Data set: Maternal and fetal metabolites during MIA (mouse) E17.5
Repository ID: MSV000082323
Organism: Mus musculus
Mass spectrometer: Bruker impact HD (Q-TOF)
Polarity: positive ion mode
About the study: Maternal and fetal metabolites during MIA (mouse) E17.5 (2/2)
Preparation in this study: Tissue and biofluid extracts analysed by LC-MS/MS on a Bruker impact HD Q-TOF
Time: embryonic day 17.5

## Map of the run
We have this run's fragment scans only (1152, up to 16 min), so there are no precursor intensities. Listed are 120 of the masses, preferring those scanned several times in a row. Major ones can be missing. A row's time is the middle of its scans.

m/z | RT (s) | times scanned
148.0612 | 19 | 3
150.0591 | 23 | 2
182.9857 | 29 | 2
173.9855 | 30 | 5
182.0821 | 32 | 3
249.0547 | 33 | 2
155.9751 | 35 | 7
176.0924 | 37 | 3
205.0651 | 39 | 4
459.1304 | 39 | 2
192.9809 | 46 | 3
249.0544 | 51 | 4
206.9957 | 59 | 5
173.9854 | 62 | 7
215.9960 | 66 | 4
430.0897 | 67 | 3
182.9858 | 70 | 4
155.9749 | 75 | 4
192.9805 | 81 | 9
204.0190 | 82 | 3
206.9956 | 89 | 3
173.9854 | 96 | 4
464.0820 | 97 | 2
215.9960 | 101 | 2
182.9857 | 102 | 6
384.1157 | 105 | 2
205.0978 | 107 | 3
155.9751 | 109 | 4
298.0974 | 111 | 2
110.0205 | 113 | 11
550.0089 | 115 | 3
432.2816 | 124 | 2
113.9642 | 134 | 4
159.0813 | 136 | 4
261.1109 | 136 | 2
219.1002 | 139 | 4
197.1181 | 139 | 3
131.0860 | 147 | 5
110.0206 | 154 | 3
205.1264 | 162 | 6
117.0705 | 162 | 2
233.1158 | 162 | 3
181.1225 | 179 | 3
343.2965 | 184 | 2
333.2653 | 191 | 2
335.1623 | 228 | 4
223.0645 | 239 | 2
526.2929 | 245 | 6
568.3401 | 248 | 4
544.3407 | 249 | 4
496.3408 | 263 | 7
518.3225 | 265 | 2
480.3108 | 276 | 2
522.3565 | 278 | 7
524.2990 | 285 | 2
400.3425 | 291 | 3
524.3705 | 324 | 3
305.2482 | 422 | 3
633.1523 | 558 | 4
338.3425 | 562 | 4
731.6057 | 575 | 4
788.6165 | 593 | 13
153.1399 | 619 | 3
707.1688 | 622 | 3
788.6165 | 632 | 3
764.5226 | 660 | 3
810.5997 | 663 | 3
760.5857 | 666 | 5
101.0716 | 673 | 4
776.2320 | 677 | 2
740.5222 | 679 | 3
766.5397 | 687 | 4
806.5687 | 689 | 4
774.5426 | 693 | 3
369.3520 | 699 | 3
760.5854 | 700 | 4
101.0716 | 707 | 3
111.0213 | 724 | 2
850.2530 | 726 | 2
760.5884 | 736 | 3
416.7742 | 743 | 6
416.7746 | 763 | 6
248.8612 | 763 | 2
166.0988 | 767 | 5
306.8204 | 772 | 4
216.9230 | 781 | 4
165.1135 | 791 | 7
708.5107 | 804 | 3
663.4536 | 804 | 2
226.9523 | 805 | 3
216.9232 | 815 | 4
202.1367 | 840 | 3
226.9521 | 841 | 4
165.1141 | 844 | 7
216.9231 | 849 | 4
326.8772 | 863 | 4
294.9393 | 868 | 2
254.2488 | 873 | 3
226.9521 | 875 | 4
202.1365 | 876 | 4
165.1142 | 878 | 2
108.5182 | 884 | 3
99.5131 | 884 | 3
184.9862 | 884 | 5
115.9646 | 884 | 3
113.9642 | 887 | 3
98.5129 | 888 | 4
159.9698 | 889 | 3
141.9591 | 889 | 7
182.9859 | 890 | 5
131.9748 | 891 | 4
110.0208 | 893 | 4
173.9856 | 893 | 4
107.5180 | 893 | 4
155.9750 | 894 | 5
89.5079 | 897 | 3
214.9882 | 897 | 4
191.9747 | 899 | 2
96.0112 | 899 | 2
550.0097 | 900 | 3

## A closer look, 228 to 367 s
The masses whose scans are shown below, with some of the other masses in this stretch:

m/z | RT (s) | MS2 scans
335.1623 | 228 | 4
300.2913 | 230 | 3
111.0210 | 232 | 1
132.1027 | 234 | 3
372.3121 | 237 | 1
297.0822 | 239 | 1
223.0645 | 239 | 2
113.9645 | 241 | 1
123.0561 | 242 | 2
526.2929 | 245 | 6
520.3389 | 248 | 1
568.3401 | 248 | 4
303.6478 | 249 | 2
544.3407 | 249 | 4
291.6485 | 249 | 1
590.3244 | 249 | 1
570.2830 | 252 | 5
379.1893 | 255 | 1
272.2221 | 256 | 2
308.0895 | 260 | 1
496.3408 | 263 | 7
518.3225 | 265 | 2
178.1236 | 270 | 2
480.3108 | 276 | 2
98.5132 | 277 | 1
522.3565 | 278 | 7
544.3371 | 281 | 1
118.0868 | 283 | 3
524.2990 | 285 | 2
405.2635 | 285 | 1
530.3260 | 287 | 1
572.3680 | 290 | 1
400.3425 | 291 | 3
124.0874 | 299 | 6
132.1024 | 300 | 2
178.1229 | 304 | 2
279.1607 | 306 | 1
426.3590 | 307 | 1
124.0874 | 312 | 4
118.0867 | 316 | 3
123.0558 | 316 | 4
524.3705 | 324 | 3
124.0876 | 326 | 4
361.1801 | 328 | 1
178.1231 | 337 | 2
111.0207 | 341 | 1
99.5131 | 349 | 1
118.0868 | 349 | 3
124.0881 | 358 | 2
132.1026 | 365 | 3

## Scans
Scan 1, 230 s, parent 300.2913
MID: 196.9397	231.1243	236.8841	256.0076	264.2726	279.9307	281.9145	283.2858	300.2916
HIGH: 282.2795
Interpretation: Ion C18H38NO2+, likely [M+H]+ of C18H37NO2; structure open.
Peak formulas, by exact mass:
282.2795 C18H36NO+ (H2O lost)
300.2916 C18H38NO2+ precursor

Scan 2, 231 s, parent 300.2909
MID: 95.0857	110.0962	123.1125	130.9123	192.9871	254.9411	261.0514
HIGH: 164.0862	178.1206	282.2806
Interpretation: Ion C18H38NO2+, likely [M+H]+ of C18H37NO2; structure open. Much of the strong signal is not assigned to this ion.

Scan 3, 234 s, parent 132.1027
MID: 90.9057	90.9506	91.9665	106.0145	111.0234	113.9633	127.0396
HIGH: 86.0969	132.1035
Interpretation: Precursor loses CH2O2 to 86.0969. Candidate ion formulas, none certain: C6H14NO2+ 0.23. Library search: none.

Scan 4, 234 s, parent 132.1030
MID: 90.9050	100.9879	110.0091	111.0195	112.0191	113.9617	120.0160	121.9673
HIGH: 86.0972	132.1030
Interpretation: Best ion formula, uncertain: C6H14NO2+. Possibly formed in the source.
Peak formulas, by exact mass:
86.0972 C5H12N+ (CH2O2 lost)
132.1030 C6H14NO2+ precursor

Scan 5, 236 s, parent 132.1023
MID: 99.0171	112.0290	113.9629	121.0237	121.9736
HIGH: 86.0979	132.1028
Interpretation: Best ion formula, uncertain: C6H14NO2+. This scan alone may not settle the call.

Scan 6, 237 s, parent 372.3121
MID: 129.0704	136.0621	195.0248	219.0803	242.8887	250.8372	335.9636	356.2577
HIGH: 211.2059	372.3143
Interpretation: Composition C21H42NO4+; not identified further. This scan alone may not settle the call.

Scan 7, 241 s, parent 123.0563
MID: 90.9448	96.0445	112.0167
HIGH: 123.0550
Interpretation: Best ion formula, uncertain: C6H7N2O+. This scan alone may not settle the call.

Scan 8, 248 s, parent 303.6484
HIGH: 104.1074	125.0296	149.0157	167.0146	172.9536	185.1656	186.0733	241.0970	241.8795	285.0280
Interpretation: No confident formula. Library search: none.

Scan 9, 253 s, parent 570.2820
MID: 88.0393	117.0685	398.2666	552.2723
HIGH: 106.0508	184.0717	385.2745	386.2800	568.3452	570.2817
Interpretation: Probably LPS 22:6, C28H44NO9P, as [M+H]+.
Peak formulas, by exact mass:
88.0393 C3H6NO2+
106.0508 C3H8NO3+
117.0685 C9H9+
552.2723 C28H43NO8P+ (H2O lost)
570.2817 C28H45NO9P+ precursor

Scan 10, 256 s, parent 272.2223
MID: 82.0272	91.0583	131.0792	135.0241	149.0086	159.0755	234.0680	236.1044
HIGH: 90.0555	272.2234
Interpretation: Ion C15H30NO3+, likely [M+H]+ of C15H29NO3; structure open. Class: Carboxylic acids and derivatives.
Peak formulas, by exact mass:
90.0555 C3H8NO2+ (C12H22O lost)
272.2234 C15H30NO3+ precursor
Structure candidates for C15H29NO3 [M+H]+, most likely first:
N-Dodecanoyl-N-methylglycine, CCCCCCCCCCCC(=O)N(C)CC(=O)O (0.22)
2-(dodecanoylamino)propanoic acid, CCCCCCCCCCCC(=O)NC(C)C(=O)O (0.03)
none of these (0.75)

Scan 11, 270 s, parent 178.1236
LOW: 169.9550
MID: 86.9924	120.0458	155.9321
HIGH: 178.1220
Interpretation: Best ion formula, uncertain: C11H16NO+.

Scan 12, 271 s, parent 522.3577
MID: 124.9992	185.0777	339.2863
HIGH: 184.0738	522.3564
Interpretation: Composition C26H53NO7P+; not identified further. This scan alone may not settle the call.
Peak formulas, by exact mass:
124.9992 C2H6O4P+
184.0738 C5H15NO4P+
522.3564 C26H53NO7P+ precursor

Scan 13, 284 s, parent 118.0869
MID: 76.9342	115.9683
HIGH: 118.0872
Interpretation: Best ion formula, uncertain: C5H12NO2+.

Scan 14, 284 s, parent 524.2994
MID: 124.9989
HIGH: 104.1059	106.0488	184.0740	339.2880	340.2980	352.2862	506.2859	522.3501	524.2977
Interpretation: Tentatively the lipid LPS 18:1 (C24H46NO9P, [M+H]+).
Peak formulas, by exact mass:
104.1059 C5H14NO+
106.0488 C3H8NO3+
124.9989 C2H6O4P+
184.0740 C5H15NO4P+
339.2880 C21H39O3+ (C3H8NO6P lost)
352.2862 C21H38NO3+ (C3H9O6P lost)
506.2859 C24H45NO8P+ (H2O lost)
524.2977 C24H47NO9P+ precursor

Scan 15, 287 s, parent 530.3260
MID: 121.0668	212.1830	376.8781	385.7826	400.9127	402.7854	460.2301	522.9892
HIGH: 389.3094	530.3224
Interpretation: Best ion formula, uncertain: C27H49NO7P+. This scan alone may not settle the call.

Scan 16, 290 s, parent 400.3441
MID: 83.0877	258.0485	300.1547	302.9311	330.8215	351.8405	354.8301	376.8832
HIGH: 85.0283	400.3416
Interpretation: Composition C23H46NO4+; not identified further. This scan alone may not settle the call.

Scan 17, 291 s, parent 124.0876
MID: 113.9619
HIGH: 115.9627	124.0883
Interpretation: Best ion formula, uncertain: C6H10N3+. This scan alone may not settle the call.

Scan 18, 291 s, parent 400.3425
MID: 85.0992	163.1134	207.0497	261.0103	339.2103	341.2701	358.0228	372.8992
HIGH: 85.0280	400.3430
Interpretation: Composition C23H46NO4+; not identified further.

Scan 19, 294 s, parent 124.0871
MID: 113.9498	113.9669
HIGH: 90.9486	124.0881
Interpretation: Best ion formula, uncertain: C6H10N3+.

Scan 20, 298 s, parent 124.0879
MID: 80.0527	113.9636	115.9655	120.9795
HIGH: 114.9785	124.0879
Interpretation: Best ion formula, uncertain: C6H10N3+. This scan alone may not settle the call.

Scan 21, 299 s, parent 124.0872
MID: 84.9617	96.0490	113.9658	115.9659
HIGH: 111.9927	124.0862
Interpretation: Best ion formula, uncertain: C6H10N3+.

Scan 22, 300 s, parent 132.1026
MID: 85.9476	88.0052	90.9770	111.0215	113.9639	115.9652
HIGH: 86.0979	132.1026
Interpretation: Composition C6H14NO2+; not identified further. This scan alone may not settle the call.

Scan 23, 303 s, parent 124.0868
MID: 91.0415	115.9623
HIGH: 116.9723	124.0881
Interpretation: Best ion formula, uncertain: C6H10N3+.

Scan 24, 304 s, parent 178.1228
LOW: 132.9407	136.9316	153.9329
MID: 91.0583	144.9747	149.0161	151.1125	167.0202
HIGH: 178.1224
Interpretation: Best ion formula, uncertain: C11H16NO+.

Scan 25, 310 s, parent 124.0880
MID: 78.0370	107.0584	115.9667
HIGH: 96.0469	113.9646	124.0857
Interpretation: Best ion formula, uncertain: C6H10N3+. This scan alone may not settle the call.

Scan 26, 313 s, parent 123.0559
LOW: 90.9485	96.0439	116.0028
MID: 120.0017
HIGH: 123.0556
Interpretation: Best ion formula, uncertain: C6H7N2O+.

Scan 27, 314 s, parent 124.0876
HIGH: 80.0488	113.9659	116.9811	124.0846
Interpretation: Best ion formula, uncertain: C6H10N3+.

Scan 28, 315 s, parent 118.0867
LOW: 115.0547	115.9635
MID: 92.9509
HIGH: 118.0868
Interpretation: Best ion formula, uncertain: C5H12NO2+.

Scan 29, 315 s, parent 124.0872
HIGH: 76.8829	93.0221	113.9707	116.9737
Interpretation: Best ion formula, uncertain: C6H10N3+.

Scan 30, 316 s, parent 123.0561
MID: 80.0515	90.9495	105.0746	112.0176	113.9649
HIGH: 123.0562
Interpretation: Composition C6H7N2O+; not identified further. This scan alone may not settle the call.

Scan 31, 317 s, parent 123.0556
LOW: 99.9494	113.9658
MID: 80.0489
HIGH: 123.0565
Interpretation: Ion C6H7N2O+, likely [M+H]+ of C6H6N2O; structure open.
Peak formulas, by exact mass:
80.0489 C5H6N+ (HNCO lost)
123.0565 C6H7N2O+ precursor
Structure candidates for C6H6N2O [M+H]+, most likely first:
Nicotinamide, NC(=O)c1cccnc1 (0.49)
Isonicotinamide, NC(=O)c1ccncc1 (0.14)
4H-pyrrolo[1,2-e][1,2,5]oxadiazine, C1=NOc2cccn2C1 (0.08)
none of these (0.29)

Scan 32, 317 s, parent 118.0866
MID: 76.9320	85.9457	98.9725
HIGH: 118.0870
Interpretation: Best ion formula, uncertain: C5H12NO2+.

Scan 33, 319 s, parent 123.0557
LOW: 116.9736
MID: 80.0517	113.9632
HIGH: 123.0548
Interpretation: Composition C6H7N2O+; not identified further. This scan alone may not settle the call.

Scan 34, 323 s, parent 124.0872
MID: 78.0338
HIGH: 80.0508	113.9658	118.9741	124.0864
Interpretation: Best ion formula, uncertain: C6H10N3+.

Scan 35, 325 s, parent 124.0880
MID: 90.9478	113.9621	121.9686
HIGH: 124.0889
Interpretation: Best ion formula, uncertain: C6H10N3+. This scan alone may not settle the call.

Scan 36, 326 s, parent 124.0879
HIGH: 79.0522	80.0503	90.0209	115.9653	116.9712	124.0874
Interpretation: Best ion formula, uncertain: C6H10N3+.

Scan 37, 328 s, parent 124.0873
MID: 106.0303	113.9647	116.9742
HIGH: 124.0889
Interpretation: Best ion formula, uncertain: C6H10N3+.

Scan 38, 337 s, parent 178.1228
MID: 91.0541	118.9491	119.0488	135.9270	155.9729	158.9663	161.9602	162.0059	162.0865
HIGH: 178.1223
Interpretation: Best ion formula, uncertain: C11H16NO+.

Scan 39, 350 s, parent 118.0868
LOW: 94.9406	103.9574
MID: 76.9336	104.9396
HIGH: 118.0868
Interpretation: Best ion formula, uncertain: C5H12NO2+.

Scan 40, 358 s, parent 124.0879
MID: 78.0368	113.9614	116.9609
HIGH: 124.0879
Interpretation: Best ion formula, uncertain: C6H10N3+. This scan alone may not settle the call.

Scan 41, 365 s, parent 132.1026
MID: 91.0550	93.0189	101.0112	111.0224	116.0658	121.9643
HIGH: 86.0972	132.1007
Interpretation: Tentatively Leucine, CC(C)CC(N)C(=O)O or a related isomer (C6H13NO2, [M+H]+). Class: Carboxylic acids and derivatives. This scan alone may not settle the call.
Peak formulas, by exact mass:
86.0972 C5H12N+ (CH2O2 lost)
132.1007 C6H14NO2+ precursor

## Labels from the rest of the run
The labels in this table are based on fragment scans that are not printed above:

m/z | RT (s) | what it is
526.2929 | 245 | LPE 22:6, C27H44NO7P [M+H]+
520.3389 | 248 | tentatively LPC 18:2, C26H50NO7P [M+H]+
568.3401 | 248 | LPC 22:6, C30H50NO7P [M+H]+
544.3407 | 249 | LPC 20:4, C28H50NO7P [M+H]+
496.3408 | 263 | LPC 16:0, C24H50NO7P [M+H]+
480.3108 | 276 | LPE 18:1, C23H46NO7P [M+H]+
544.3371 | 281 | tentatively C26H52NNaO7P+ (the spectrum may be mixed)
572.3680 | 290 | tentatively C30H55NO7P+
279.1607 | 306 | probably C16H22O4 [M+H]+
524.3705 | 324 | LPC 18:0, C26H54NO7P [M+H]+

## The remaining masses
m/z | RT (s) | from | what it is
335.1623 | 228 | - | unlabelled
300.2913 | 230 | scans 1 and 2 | probably C18H37NO2 [M+H]+
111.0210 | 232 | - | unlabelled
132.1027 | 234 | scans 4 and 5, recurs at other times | tentatively C6H14NO2+ (perhaps background, or a peak's tail)
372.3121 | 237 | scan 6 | probably C21H42NO4+
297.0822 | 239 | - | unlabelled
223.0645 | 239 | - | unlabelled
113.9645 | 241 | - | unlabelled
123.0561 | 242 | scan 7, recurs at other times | tentatively C6H7N2O+ (perhaps background, or a peak's tail)
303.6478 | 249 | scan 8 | unlabelled
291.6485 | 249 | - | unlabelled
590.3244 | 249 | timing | probably [M+Na]+ of the molecule that gives 568.3401 (LPC 22:6)
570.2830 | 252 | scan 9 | likely LPS 22:6, C28H44NO9P [M+H]+
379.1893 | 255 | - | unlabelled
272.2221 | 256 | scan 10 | probably C15H29NO3 [M+H]+
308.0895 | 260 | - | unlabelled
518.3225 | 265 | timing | probably [M+Na]+ of the molecule that gives 496.3408 (LPC 16:0)
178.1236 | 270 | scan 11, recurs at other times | tentatively C11H16NO+ (perhaps background, or a peak's tail)
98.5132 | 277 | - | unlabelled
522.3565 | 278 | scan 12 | probably C26H53NO7P+
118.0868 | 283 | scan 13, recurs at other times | tentatively C5H12NO2+ (perhaps background, or a peak's tail)
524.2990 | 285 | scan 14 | tentatively LPS 18:1, C24H46NO9P [M+H]+
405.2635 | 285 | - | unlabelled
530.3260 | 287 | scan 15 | tentatively C27H49NO7P+
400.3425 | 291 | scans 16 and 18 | probably C23H46NO4+
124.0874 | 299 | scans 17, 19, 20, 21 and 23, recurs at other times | tentatively C6H10N3+ (perhaps background, or a peak's tail)
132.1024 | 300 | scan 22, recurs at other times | probably C6H14NO2+ (perhaps background, or a peak's tail)
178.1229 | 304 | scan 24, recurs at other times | tentatively C11H16NO+ (perhaps background, or a peak's tail)
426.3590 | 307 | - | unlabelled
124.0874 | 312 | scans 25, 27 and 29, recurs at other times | tentatively C6H10N3+ (perhaps background, or a peak's tail)
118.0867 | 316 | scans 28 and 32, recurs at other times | tentatively C5H12NO2+ (perhaps background, or a peak's tail)
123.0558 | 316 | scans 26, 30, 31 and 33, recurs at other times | probably C6H6N2O [M+H]+ (perhaps background, or a peak's tail)
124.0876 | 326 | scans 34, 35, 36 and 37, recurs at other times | tentatively C6H10N3+ (perhaps background, or a peak's tail)
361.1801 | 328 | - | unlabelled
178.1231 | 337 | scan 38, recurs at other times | tentatively C11H16NO+ (perhaps background, or a peak's tail)
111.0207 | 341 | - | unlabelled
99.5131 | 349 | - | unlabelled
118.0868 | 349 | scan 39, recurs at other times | tentatively C5H12NO2+ (perhaps background, or a peak's tail)
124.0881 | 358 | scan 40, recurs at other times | tentatively C6H10N3+ (perhaps background, or a peak's tail)
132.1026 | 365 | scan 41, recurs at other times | tentatively Leucine or an isomer, C6H13NO2 [M+H]+ (perhaps background, or a peak's tail)

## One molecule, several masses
- At 248 s, 2 masses probably come from one molecule, LPC 22:6 (C30H50NO7P): 568.3401 [M+H]+ and 590.3244 [M+Na]+.
- At 263 s, 2 masses probably come from one molecule, LPC 16:0 (C24H50NO7P): 496.3408 [M+H]+ and 518.3225 [M+Na]+.